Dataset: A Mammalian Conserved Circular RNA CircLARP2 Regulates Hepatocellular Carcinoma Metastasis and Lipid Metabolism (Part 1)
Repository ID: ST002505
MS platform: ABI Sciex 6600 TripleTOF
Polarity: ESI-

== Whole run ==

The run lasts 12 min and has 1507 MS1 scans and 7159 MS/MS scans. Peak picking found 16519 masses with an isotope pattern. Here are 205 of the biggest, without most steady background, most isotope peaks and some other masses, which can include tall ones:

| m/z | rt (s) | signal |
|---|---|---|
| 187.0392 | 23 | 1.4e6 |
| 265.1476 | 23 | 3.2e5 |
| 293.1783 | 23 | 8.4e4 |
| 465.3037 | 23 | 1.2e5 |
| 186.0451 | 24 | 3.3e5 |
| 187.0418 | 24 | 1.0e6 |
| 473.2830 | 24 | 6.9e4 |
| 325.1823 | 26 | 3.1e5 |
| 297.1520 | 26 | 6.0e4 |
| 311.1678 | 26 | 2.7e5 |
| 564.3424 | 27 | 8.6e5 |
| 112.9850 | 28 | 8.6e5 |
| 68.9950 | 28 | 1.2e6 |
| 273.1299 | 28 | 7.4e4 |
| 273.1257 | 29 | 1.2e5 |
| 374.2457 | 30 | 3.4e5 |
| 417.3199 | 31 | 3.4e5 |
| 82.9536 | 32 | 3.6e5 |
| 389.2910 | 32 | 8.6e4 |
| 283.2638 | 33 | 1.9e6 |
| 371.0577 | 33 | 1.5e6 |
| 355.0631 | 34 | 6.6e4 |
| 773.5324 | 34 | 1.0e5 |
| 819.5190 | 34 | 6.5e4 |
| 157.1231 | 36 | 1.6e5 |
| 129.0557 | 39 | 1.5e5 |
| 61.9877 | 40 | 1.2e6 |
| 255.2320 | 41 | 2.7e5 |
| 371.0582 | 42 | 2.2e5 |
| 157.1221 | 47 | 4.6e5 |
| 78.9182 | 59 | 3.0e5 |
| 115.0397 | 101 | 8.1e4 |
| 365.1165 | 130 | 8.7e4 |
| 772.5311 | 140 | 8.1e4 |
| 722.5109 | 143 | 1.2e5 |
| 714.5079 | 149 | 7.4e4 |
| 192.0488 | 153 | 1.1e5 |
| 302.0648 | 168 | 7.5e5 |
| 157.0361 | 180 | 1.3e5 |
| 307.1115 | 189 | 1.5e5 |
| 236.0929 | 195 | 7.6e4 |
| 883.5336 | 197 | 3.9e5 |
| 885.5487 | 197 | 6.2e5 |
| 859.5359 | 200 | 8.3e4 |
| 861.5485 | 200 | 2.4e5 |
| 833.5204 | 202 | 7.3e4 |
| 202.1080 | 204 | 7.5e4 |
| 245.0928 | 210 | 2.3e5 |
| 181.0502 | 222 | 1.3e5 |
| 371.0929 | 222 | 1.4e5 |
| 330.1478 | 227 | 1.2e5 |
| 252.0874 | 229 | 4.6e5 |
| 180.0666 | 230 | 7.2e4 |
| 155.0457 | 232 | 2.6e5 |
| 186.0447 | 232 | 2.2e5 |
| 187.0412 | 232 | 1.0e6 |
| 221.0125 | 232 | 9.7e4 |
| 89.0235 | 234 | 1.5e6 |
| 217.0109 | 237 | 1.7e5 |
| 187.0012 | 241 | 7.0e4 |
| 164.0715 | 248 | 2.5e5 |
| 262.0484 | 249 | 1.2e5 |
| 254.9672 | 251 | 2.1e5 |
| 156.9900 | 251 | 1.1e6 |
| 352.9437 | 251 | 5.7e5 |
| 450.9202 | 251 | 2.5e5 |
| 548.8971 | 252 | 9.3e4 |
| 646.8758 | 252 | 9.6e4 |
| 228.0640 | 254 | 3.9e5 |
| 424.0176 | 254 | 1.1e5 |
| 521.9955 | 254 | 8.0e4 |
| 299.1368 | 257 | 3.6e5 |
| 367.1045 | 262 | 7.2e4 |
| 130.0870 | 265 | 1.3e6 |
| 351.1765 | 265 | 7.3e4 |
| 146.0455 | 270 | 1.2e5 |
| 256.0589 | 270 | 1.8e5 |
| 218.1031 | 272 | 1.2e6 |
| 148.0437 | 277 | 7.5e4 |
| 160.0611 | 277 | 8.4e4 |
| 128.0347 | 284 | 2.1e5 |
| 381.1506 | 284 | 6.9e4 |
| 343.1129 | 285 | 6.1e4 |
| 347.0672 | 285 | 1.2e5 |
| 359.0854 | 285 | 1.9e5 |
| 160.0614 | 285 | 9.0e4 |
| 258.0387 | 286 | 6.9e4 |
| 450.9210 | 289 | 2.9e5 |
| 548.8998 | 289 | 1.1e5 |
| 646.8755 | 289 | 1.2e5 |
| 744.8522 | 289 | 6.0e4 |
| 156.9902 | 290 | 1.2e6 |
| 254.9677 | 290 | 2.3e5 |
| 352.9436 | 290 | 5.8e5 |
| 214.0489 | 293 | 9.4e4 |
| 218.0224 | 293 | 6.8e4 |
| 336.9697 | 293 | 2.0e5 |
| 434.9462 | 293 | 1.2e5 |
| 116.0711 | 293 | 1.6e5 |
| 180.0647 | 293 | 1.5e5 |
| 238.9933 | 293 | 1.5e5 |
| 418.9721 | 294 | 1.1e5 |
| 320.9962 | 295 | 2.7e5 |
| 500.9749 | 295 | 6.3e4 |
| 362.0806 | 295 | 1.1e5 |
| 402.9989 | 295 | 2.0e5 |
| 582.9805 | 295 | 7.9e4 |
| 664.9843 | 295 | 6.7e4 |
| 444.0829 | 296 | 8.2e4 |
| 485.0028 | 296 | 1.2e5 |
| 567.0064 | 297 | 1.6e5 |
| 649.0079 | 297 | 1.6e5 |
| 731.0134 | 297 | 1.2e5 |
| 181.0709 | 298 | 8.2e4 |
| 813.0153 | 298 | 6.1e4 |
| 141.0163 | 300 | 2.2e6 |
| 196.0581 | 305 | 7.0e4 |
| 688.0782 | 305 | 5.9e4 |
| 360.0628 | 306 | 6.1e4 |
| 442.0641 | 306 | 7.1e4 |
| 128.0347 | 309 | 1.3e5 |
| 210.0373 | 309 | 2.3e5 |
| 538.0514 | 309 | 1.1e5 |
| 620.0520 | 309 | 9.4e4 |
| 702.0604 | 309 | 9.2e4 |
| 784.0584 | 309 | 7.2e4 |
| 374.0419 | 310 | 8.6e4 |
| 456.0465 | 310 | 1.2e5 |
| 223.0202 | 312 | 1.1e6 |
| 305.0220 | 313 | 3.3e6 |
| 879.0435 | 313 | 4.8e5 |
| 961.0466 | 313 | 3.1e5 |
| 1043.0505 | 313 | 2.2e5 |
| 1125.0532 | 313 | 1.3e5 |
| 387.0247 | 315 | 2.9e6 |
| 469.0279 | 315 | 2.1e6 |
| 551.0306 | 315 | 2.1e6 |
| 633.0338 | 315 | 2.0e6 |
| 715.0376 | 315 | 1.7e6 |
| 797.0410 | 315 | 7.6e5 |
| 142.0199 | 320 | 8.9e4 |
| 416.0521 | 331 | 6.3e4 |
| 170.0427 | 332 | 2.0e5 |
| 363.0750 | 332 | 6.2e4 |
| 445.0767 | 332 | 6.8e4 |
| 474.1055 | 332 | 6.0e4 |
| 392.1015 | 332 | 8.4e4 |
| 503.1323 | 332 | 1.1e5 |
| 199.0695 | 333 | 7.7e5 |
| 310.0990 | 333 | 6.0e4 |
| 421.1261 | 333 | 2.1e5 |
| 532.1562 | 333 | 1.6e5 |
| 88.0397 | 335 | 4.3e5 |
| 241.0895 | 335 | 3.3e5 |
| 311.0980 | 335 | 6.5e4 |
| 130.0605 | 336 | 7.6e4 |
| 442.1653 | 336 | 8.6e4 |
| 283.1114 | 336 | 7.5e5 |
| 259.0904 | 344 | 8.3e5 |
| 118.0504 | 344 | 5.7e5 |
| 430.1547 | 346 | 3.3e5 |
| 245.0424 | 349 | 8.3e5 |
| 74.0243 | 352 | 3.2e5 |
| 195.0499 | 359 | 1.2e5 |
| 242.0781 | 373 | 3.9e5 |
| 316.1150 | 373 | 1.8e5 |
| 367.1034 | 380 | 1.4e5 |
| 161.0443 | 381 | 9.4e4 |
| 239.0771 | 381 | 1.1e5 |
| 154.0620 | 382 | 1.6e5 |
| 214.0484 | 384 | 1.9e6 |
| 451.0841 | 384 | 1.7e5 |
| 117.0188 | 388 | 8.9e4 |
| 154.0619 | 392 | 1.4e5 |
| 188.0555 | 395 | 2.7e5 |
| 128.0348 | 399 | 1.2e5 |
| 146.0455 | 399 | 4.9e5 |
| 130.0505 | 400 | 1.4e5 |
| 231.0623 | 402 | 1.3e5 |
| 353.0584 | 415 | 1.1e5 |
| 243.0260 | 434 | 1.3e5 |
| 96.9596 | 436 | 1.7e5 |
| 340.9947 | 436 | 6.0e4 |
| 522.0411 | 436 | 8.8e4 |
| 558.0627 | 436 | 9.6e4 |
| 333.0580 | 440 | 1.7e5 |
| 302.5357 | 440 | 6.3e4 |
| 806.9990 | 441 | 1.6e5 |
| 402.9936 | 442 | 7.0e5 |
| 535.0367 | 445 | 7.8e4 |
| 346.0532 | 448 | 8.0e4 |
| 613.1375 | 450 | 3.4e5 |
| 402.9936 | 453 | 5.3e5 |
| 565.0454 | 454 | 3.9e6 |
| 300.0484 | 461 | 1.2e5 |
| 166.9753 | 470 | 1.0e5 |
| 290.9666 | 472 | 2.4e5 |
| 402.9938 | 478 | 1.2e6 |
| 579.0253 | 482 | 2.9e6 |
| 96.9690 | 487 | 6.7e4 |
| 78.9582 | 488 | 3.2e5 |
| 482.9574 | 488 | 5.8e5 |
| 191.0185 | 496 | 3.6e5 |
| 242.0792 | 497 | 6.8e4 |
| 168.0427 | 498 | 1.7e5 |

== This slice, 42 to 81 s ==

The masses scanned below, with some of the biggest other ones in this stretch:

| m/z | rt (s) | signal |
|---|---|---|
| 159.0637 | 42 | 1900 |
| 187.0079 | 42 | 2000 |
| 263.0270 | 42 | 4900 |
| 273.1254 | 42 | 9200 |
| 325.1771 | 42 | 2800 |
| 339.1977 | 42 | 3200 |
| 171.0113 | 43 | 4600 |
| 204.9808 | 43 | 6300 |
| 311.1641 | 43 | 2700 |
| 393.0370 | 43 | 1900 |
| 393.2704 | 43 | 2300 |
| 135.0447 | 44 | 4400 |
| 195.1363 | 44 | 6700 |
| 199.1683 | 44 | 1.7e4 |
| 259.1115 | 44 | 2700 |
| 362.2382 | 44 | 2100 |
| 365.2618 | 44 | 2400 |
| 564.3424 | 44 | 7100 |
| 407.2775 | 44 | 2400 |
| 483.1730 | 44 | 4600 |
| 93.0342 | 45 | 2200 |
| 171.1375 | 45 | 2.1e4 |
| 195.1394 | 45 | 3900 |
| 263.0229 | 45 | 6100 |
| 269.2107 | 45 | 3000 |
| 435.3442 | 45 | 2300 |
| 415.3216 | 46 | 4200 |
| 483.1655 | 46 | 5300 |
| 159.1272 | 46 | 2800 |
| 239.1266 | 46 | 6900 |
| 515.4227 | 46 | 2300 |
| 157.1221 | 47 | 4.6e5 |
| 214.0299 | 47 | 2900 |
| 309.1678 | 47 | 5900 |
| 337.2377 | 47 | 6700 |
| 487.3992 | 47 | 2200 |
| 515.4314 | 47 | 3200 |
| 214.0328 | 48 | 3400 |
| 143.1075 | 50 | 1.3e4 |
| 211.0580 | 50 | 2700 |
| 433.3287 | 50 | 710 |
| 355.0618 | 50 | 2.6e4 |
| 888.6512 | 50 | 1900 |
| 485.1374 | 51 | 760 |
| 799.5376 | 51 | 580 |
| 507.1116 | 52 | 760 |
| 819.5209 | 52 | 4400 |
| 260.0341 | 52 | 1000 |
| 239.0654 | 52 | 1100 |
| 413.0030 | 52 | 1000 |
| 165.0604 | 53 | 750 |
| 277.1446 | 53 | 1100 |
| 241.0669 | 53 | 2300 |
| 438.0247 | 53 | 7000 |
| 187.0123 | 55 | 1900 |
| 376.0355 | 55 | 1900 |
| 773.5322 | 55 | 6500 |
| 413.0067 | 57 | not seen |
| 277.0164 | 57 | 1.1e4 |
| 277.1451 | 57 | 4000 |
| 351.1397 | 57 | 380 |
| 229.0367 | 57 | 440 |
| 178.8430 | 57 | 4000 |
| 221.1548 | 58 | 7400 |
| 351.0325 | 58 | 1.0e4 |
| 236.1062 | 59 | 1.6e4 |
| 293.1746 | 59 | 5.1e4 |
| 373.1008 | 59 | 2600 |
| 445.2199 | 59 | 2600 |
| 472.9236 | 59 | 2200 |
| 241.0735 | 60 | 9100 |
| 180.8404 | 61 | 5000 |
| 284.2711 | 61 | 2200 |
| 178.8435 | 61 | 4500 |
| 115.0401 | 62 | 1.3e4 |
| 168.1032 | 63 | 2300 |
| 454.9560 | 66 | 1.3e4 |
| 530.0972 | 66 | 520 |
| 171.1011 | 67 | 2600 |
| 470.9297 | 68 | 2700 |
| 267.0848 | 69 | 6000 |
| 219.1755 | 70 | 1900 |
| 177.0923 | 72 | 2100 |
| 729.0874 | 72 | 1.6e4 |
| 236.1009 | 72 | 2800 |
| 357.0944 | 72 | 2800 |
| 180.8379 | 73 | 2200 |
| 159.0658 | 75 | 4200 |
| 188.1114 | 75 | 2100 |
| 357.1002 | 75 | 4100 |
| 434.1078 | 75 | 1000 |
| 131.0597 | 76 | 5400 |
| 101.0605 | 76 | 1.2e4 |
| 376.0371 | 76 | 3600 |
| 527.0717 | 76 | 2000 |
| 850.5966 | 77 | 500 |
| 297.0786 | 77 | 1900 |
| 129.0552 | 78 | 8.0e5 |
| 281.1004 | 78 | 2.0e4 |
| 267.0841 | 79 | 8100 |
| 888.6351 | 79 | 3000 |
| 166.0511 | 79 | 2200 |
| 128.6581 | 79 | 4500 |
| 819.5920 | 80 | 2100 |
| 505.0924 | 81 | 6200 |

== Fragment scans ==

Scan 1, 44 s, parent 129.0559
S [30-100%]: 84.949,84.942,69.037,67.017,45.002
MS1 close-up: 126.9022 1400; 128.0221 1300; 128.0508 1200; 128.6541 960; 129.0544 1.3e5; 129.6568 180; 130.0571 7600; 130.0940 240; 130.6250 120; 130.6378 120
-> The ion is C6H9O3-. Much of the strong signal is not assigned to this ion.

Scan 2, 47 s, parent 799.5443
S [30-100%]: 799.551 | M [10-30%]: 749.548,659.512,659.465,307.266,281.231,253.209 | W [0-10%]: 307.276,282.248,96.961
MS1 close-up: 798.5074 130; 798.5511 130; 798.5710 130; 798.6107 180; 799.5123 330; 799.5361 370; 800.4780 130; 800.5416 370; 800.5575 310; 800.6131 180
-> Ion formula probably C44H80O10P-. This scan alone may not settle the call. (p = 0.59)

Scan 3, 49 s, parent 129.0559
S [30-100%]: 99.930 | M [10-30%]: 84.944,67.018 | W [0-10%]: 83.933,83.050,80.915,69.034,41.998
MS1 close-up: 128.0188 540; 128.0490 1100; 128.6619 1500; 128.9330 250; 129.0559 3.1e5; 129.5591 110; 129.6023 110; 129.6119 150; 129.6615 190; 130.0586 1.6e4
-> Ion formula probably C6H9O3-. Much of the strong signal is not assigned to this ion.

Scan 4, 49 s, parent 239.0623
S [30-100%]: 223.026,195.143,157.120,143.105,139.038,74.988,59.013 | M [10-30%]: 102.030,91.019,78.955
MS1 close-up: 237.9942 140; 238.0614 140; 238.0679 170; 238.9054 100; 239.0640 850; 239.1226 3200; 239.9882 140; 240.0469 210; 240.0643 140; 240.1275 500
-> Small ions: 59.013 C2H3O2-. The spectrum may be mixed.

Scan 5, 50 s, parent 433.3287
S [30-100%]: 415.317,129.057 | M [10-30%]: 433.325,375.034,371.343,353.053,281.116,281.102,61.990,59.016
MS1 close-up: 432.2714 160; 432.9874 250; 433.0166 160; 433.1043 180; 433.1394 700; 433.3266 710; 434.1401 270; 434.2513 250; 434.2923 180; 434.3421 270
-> Ion formula probably C27H45O4-. May be an in-source fragment. The spectrum may be mixed.

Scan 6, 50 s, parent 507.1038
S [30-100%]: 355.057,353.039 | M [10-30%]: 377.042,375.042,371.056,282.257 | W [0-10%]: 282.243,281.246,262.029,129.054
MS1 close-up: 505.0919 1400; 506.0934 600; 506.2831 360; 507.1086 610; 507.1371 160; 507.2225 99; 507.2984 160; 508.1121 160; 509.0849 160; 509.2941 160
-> Ranked ion formulas (unconfirmed): C25H19N2O10-, score 0.12.

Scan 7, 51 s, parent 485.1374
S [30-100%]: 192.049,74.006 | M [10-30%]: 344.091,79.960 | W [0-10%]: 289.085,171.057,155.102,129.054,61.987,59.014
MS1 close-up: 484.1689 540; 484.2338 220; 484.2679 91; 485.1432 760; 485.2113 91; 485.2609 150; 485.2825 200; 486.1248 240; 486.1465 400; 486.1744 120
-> Small ions: 59.014 C2H3O2-. Ranked ion formulas (unconfirmed): C16H29N4O9S2-, score 0.12; C24H25N2O7S-, score 0.11.

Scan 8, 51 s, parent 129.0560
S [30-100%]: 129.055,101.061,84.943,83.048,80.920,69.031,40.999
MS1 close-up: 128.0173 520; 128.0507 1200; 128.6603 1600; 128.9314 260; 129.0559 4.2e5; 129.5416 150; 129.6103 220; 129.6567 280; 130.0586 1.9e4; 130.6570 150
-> The ion is C6H9O3-.

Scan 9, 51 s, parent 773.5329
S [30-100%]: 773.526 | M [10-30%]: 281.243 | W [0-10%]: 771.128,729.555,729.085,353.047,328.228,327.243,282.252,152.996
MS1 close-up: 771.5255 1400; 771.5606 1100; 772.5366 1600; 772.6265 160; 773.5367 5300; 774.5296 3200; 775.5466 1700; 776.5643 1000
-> The ion is C42H78O10P-.

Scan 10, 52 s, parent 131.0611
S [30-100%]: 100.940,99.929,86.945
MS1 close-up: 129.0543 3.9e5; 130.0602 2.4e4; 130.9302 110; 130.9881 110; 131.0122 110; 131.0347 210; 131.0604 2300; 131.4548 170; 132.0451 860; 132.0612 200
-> Ion formula probably C8H7N2-. Much of the strong signal is not assigned to this ion. The spectrum may be mixed.

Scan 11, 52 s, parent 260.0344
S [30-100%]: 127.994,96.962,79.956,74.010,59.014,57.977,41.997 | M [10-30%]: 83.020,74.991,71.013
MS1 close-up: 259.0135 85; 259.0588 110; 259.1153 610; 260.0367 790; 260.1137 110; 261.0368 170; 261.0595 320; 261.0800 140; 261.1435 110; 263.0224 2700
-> Small ions: 71.013 C3H3O2-, 59.014 C2H3O2-.

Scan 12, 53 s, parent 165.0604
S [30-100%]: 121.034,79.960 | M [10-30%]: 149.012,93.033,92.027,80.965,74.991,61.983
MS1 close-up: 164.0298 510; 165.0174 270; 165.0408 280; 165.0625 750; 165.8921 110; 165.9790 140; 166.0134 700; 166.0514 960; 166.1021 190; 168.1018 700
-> C6H13O3S-; most likely C6H14O3S as [M-H]-. No structure assigned. Much of the strong signal is not assigned to this ion.

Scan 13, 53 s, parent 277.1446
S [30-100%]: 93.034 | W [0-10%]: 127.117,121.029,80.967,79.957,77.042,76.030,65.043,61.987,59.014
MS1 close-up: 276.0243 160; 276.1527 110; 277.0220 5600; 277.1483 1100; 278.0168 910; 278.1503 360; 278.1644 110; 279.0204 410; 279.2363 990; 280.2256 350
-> [M-H]- of C16H22O4; a weak lead is MEHP, CCCCC(CC)COC(=O)c1ccccc1C(=O)O or something close to it. This scan alone may not settle the call. (p = 0.60).
Possible structures for C16H22O4 [M-H]- (probability):
MEHP, CCCCC(CC)COC(=O)c1ccccc1C(=O)O: 43%
Octyl hydrogen phthalate, CCCCCCCCOC(=O)c1ccccc1C(=O)O: 18%
none of these: 39%
Assigned peaks:
93.034 = C6H5O-

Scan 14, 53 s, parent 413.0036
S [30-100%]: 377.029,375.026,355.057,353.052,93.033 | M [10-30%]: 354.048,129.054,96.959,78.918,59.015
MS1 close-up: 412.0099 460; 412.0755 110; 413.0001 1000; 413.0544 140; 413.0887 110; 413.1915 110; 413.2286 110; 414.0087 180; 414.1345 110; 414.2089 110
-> Losses from the precursor: HCl to 377.029. Small ions: 59.015 C2H3O2-.

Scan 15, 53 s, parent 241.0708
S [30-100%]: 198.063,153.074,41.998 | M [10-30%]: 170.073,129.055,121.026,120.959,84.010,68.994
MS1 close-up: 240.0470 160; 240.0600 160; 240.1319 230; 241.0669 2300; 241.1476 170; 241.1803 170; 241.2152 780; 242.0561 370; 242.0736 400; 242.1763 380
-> The ion is C12H9N4O2-. This scan alone may not settle the call. Much of the strong signal is not assigned to this ion.

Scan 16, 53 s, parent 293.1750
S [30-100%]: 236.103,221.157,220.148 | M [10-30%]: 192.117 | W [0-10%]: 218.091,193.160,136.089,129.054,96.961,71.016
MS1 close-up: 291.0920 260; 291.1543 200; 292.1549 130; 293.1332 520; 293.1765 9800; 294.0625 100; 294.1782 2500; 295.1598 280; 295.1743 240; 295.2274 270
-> The ion is C17H25O4-. This scan alone may not settle the call.

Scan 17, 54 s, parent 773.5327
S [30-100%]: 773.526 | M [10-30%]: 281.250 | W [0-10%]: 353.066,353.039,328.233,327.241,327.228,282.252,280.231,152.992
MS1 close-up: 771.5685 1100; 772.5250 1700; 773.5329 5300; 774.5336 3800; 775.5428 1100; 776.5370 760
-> Ion formula probably C42H78O10P-.

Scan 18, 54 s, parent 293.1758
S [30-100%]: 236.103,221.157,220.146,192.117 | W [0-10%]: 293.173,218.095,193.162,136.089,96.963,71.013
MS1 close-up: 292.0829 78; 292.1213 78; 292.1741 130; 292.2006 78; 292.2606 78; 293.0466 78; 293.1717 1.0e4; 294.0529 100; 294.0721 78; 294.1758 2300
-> The ion is C17H25O4-. This scan alone may not settle the call.

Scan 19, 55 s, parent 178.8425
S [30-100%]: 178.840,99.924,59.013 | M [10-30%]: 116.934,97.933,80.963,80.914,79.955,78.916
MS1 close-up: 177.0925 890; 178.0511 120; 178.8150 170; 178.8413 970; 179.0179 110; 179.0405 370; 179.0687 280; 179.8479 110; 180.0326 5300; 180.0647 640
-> Reads as inorganic or metal-containing ion. (p = 0.80) The spectrum may be mixed.

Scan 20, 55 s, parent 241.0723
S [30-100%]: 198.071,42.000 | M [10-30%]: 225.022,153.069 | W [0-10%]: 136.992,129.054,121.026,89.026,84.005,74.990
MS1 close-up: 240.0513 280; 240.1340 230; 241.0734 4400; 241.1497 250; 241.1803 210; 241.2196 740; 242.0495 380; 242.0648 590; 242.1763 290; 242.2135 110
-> [M-H]- of C12H10N4O2; best candidate, uncertain: lumichrome, Cc1cc2nc3[nH]c(=O)[nH]c(=O)c3nc2cc1C. This scan alone may not settle the call. (p = 0.67).
Possible structures for C12H10N4O2 [M-H]- (probability):
lumichrome, Cc1cc2nc3[nH]c(=O)[nH]c(=O)c3nc2cc1C: 67%
6,9-dimethyl-1H-benzo[g]pteridine-2,4-dione, Cc1ccc(C)c2nc3c(=O)[nH]c(=O)[nH]c3nc12: 3%
none of these: 30%
Assigned peaks:
42.000 = CNO-

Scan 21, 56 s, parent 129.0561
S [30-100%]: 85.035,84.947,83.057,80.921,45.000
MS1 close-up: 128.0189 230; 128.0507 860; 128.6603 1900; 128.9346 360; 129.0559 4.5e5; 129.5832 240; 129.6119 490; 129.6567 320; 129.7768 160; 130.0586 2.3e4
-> Ion formula probably C6H9O3-. Much of the strong signal is not assigned to this ion.

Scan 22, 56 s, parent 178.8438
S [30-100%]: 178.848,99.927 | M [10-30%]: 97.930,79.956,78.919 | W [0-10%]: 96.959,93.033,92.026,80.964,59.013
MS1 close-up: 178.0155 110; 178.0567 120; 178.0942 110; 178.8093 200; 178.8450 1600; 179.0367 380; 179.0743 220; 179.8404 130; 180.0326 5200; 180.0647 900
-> Reads as inorganic or metal-containing ion. (p = 0.80)

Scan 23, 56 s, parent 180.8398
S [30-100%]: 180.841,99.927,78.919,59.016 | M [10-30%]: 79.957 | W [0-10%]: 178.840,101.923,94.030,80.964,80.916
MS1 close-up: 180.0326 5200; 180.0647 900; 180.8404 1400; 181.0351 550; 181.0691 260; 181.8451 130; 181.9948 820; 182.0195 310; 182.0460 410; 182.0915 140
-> Reads as inorganic or metal-containing ion. (p = 0.80)

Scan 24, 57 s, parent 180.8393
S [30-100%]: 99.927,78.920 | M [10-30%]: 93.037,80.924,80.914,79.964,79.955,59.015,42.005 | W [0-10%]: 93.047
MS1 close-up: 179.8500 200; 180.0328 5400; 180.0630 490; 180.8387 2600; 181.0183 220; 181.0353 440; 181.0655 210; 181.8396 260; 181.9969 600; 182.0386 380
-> Reads as inorganic or metal-containing ion. This scan alone may not settle the call. (p = 0.78)

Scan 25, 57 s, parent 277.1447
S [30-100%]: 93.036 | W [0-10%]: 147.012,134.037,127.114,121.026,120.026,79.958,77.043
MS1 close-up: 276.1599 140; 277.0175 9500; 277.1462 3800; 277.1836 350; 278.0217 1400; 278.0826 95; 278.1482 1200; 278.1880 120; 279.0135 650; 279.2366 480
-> C16H21O4-; most likely C16H22O4 as [M-H]-. No structure assigned. (p = 0.99) The spectrum may be mixed.
Assigned peaks:
93.036 = C6H5O-
127.114 = C8H15O-

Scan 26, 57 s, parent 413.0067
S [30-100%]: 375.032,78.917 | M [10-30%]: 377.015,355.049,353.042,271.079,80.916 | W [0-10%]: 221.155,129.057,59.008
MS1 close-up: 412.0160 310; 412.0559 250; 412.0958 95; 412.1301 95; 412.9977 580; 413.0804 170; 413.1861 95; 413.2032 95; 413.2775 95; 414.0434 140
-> Ion formula probably C20H15BrClN2O-. Much of the strong signal is not assigned to this ion.

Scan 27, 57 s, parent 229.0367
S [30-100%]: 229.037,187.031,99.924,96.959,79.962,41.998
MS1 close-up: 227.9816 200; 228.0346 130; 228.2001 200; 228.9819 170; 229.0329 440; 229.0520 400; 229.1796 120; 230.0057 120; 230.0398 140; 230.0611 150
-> Reads as inorganic or metal-containing ion. (p = 0.65)

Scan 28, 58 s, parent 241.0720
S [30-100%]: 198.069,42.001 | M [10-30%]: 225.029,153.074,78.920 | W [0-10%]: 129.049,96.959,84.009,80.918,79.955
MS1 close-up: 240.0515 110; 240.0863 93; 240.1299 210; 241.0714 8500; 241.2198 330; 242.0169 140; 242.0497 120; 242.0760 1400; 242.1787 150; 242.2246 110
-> The ion is C12H9N4O2-. This scan alone may not settle the call. Much of the strong signal is not assigned to this ion.

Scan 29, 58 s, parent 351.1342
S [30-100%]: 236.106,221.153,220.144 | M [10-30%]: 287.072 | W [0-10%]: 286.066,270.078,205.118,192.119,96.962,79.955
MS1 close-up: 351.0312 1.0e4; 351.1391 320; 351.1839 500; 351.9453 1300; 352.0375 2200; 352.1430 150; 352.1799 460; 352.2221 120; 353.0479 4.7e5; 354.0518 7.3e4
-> Ion formula probably C17H25ClNaO4-. Another ion of the same compound would help confirm this. (p = 0.70)

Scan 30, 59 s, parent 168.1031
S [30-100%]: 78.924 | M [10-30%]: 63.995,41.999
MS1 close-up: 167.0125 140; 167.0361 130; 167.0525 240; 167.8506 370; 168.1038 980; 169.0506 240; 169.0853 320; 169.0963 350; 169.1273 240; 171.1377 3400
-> Ion formula probably C9H14NO2-. Much of the strong signal is not assigned to this ion.

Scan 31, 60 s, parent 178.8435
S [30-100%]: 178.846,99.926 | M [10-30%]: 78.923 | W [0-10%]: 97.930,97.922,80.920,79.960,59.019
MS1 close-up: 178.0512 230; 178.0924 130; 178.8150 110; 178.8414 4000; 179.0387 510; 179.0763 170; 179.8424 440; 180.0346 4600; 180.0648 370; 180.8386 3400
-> Reads as inorganic or metal-containing ion. (p = 0.80)

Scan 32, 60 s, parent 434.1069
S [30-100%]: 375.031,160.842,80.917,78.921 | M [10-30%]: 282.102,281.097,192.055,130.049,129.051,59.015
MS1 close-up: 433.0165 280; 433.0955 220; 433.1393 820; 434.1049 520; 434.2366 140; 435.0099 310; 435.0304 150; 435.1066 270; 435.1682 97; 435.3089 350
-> Losses from the precursor: C3H9N to 375.031. Small ions: 59.015 C2H3O2-. The spectrum may be mixed.

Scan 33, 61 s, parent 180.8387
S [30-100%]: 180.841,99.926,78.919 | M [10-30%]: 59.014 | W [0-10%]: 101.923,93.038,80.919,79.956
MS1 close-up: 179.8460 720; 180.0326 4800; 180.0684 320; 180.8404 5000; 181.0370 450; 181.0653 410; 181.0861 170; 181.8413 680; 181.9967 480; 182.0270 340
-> Reads as inorganic or metal-containing ion. (p = 0.80)

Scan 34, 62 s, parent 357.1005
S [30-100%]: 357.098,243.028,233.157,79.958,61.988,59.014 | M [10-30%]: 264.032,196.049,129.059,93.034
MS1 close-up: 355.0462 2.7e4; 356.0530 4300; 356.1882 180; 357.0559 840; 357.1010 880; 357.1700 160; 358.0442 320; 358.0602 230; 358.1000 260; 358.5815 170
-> Small ions: 59.014 C2H3O2-. The spectrum may be mixed.

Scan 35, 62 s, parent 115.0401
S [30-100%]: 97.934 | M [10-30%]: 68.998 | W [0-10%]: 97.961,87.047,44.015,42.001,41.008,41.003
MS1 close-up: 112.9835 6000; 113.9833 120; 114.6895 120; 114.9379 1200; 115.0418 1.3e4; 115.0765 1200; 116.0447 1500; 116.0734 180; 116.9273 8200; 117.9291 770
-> C5H7O3-; most likely C5H8O3 as [M-H]-. No structure assigned. Much of the strong signal is not assigned to this ion.

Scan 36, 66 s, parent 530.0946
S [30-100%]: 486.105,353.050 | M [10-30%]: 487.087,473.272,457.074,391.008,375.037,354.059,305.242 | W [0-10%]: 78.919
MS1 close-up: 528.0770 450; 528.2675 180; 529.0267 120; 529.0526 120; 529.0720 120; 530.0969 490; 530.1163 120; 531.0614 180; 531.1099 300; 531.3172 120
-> Losses from the precursor: HNCO to 487.087, CO2 to 486.105, C6H8O6 to 354.059.

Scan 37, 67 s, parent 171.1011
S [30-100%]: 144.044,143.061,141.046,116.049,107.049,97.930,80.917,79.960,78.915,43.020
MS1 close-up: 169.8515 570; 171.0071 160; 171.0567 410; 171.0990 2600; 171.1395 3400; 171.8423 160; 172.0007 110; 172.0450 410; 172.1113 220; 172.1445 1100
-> The ion is C9H15O3-. This scan alone may not settle the call. Much of the strong signal is not assigned to this ion. The spectrum may be mixed.

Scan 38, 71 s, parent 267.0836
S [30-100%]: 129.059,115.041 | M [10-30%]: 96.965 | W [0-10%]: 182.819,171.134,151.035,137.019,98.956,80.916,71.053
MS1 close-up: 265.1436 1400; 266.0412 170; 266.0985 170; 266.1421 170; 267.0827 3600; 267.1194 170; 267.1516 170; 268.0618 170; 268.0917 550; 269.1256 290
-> Ranked ion formulas (unconfirmed): C9H19N2O3S2-, score 0.12.

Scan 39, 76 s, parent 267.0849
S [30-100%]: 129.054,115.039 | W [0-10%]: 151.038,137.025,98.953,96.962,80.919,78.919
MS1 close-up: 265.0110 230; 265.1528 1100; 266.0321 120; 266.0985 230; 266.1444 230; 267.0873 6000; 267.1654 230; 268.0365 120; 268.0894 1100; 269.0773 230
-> Ion formula probably C13H15O6-. Another ion of the same compound would help confirm this. (p = 0.54).
Assigned peaks:
115.039 = C5H7O3-
129.054 = C6H9O3-
137.025 = C7H5O3-
151.038 = C8H7O3-

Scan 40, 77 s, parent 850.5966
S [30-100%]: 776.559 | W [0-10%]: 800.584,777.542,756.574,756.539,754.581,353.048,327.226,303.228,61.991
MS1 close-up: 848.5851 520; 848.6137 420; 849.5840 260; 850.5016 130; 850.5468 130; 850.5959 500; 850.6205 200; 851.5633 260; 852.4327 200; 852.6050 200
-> A weak lead: PE O-42:6, C47H84NO7P, [M+HCOO]-. (p = 0.58).
Assigned peaks:
777.542 = C45H78O8P- (loss of C3H7NO)
800.584 = C44H83NO9P- (loss of C4H2)

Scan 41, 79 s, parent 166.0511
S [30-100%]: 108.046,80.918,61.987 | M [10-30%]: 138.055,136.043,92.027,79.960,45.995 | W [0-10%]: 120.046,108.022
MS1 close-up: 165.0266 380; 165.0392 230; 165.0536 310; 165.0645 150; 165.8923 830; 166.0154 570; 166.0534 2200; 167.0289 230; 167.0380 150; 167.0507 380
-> The ion is C8H8NO3-. (p = 1.00). Class: Pyridines and derivatives.
Assigned peaks:
108.046 = C6H6NO- (loss of C2H2O2)
120.046 = C7H6NO- (loss of CH2O2)
138.055 = C7H8NO2- (loss of CO)

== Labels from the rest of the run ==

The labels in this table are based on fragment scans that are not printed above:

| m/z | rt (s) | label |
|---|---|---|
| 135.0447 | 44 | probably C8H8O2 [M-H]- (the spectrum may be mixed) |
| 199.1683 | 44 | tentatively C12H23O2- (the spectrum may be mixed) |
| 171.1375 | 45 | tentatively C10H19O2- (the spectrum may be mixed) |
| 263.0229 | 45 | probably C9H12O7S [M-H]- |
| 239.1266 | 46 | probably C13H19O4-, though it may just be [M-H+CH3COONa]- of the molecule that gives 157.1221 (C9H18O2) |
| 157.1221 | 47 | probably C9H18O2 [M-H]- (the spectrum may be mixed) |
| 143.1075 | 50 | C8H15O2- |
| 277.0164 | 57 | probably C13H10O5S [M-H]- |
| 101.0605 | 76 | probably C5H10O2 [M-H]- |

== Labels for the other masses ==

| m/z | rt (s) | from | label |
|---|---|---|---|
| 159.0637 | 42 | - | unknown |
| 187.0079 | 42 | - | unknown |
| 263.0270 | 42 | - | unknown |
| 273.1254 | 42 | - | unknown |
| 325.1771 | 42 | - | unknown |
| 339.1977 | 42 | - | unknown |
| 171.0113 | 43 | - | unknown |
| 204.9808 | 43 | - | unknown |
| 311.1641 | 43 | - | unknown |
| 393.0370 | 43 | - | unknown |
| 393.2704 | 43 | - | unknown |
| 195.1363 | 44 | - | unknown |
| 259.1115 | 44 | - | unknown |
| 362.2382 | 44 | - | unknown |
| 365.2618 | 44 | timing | probably [2M+Na-2H]- of the molecule that gives 171.1375 (tentatively C10H20O2) |
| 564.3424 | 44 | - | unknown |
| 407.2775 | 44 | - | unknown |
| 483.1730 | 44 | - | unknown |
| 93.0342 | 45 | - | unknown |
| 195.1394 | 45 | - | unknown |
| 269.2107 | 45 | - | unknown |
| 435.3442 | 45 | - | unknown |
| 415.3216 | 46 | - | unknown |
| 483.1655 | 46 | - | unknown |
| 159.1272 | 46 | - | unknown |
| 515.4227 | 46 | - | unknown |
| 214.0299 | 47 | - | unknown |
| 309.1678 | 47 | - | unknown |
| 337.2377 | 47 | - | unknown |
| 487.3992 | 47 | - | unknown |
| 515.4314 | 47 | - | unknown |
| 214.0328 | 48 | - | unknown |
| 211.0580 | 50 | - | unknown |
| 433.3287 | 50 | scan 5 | tentatively C27H45O4- (the spectrum may be mixed) |
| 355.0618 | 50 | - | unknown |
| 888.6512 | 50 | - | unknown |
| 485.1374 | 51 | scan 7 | unknown |
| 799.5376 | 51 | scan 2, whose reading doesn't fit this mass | unknown |
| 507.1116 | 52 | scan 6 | unknown |
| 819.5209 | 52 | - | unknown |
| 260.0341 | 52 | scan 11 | unknown |
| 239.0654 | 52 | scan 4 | unknown |
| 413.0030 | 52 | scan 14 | unknown |
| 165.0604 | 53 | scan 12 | probably C6H14O3S [M-H]- (the spectrum may be mixed) |
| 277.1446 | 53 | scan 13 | tentatively MEHP or an isomer, C16H22O4 [M-H]-, usually a lab contaminant |
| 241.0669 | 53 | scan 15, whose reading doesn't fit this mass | unknown |
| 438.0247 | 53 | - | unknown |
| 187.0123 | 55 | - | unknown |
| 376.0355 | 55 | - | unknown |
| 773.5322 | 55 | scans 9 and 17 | probably C42H78O10P- |
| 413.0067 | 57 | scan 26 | tentatively C20H15BrClN2O- (the spectrum may be mixed) (not in the survey scan, so doubtful) |
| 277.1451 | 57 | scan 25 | probably C16H22O4 [M-H]- (the spectrum may be mixed) |
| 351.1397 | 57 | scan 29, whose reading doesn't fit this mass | unknown |
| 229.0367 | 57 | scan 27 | probably an inorganic or metal-containing ion |
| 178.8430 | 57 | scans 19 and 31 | probably an inorganic or metal-containing ion |
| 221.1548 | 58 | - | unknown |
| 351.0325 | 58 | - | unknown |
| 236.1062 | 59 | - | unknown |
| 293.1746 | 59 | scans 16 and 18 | probably C17H25O4- |
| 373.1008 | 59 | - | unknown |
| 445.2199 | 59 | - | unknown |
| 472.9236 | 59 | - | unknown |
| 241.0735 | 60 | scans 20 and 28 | tentatively lumichrome, C12H10N4O2 [M-H]- |
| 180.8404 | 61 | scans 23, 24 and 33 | probably an inorganic or metal-containing ion |
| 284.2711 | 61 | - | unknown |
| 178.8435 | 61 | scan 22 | probably an inorganic or metal-containing ion |
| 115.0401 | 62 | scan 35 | probably C5H8O3 [M-H]- (the spectrum may be mixed) |
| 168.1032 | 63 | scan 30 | tentatively C9H14NO2- (the spectrum may be mixed) |
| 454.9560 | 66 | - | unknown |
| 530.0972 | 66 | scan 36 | unknown |
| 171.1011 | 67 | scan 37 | probably C9H15O3- (the spectrum may be mixed) |
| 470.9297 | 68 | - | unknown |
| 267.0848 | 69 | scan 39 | tentatively C13H15O6- |
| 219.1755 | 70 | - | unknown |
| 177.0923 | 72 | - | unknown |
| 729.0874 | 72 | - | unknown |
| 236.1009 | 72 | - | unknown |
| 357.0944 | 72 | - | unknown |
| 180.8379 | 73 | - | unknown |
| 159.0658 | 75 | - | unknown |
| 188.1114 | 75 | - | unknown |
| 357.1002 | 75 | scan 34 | unknown |
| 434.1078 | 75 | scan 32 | unknown |
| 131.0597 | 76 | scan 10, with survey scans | probably an isotope peak of 129.0552, and not the ion that its scan alone suggests |
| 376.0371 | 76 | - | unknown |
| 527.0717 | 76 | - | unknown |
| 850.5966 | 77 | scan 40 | tentatively PE O-42:6, C47H84NO7P [M+HCOO]- |
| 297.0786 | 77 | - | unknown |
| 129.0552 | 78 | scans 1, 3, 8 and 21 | probably C6H9O3- (the spectrum may be mixed) |
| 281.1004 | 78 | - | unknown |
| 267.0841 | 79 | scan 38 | unknown |
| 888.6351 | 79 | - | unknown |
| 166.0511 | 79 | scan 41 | C8H8NO3- |
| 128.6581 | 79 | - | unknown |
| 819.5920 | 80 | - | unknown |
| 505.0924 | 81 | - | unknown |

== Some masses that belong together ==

- At 45 s, 2 masses probably come from one molecule, C10H20O2: 171.1375 [M-H]- and 365.2618 [2M+Na-2H]-.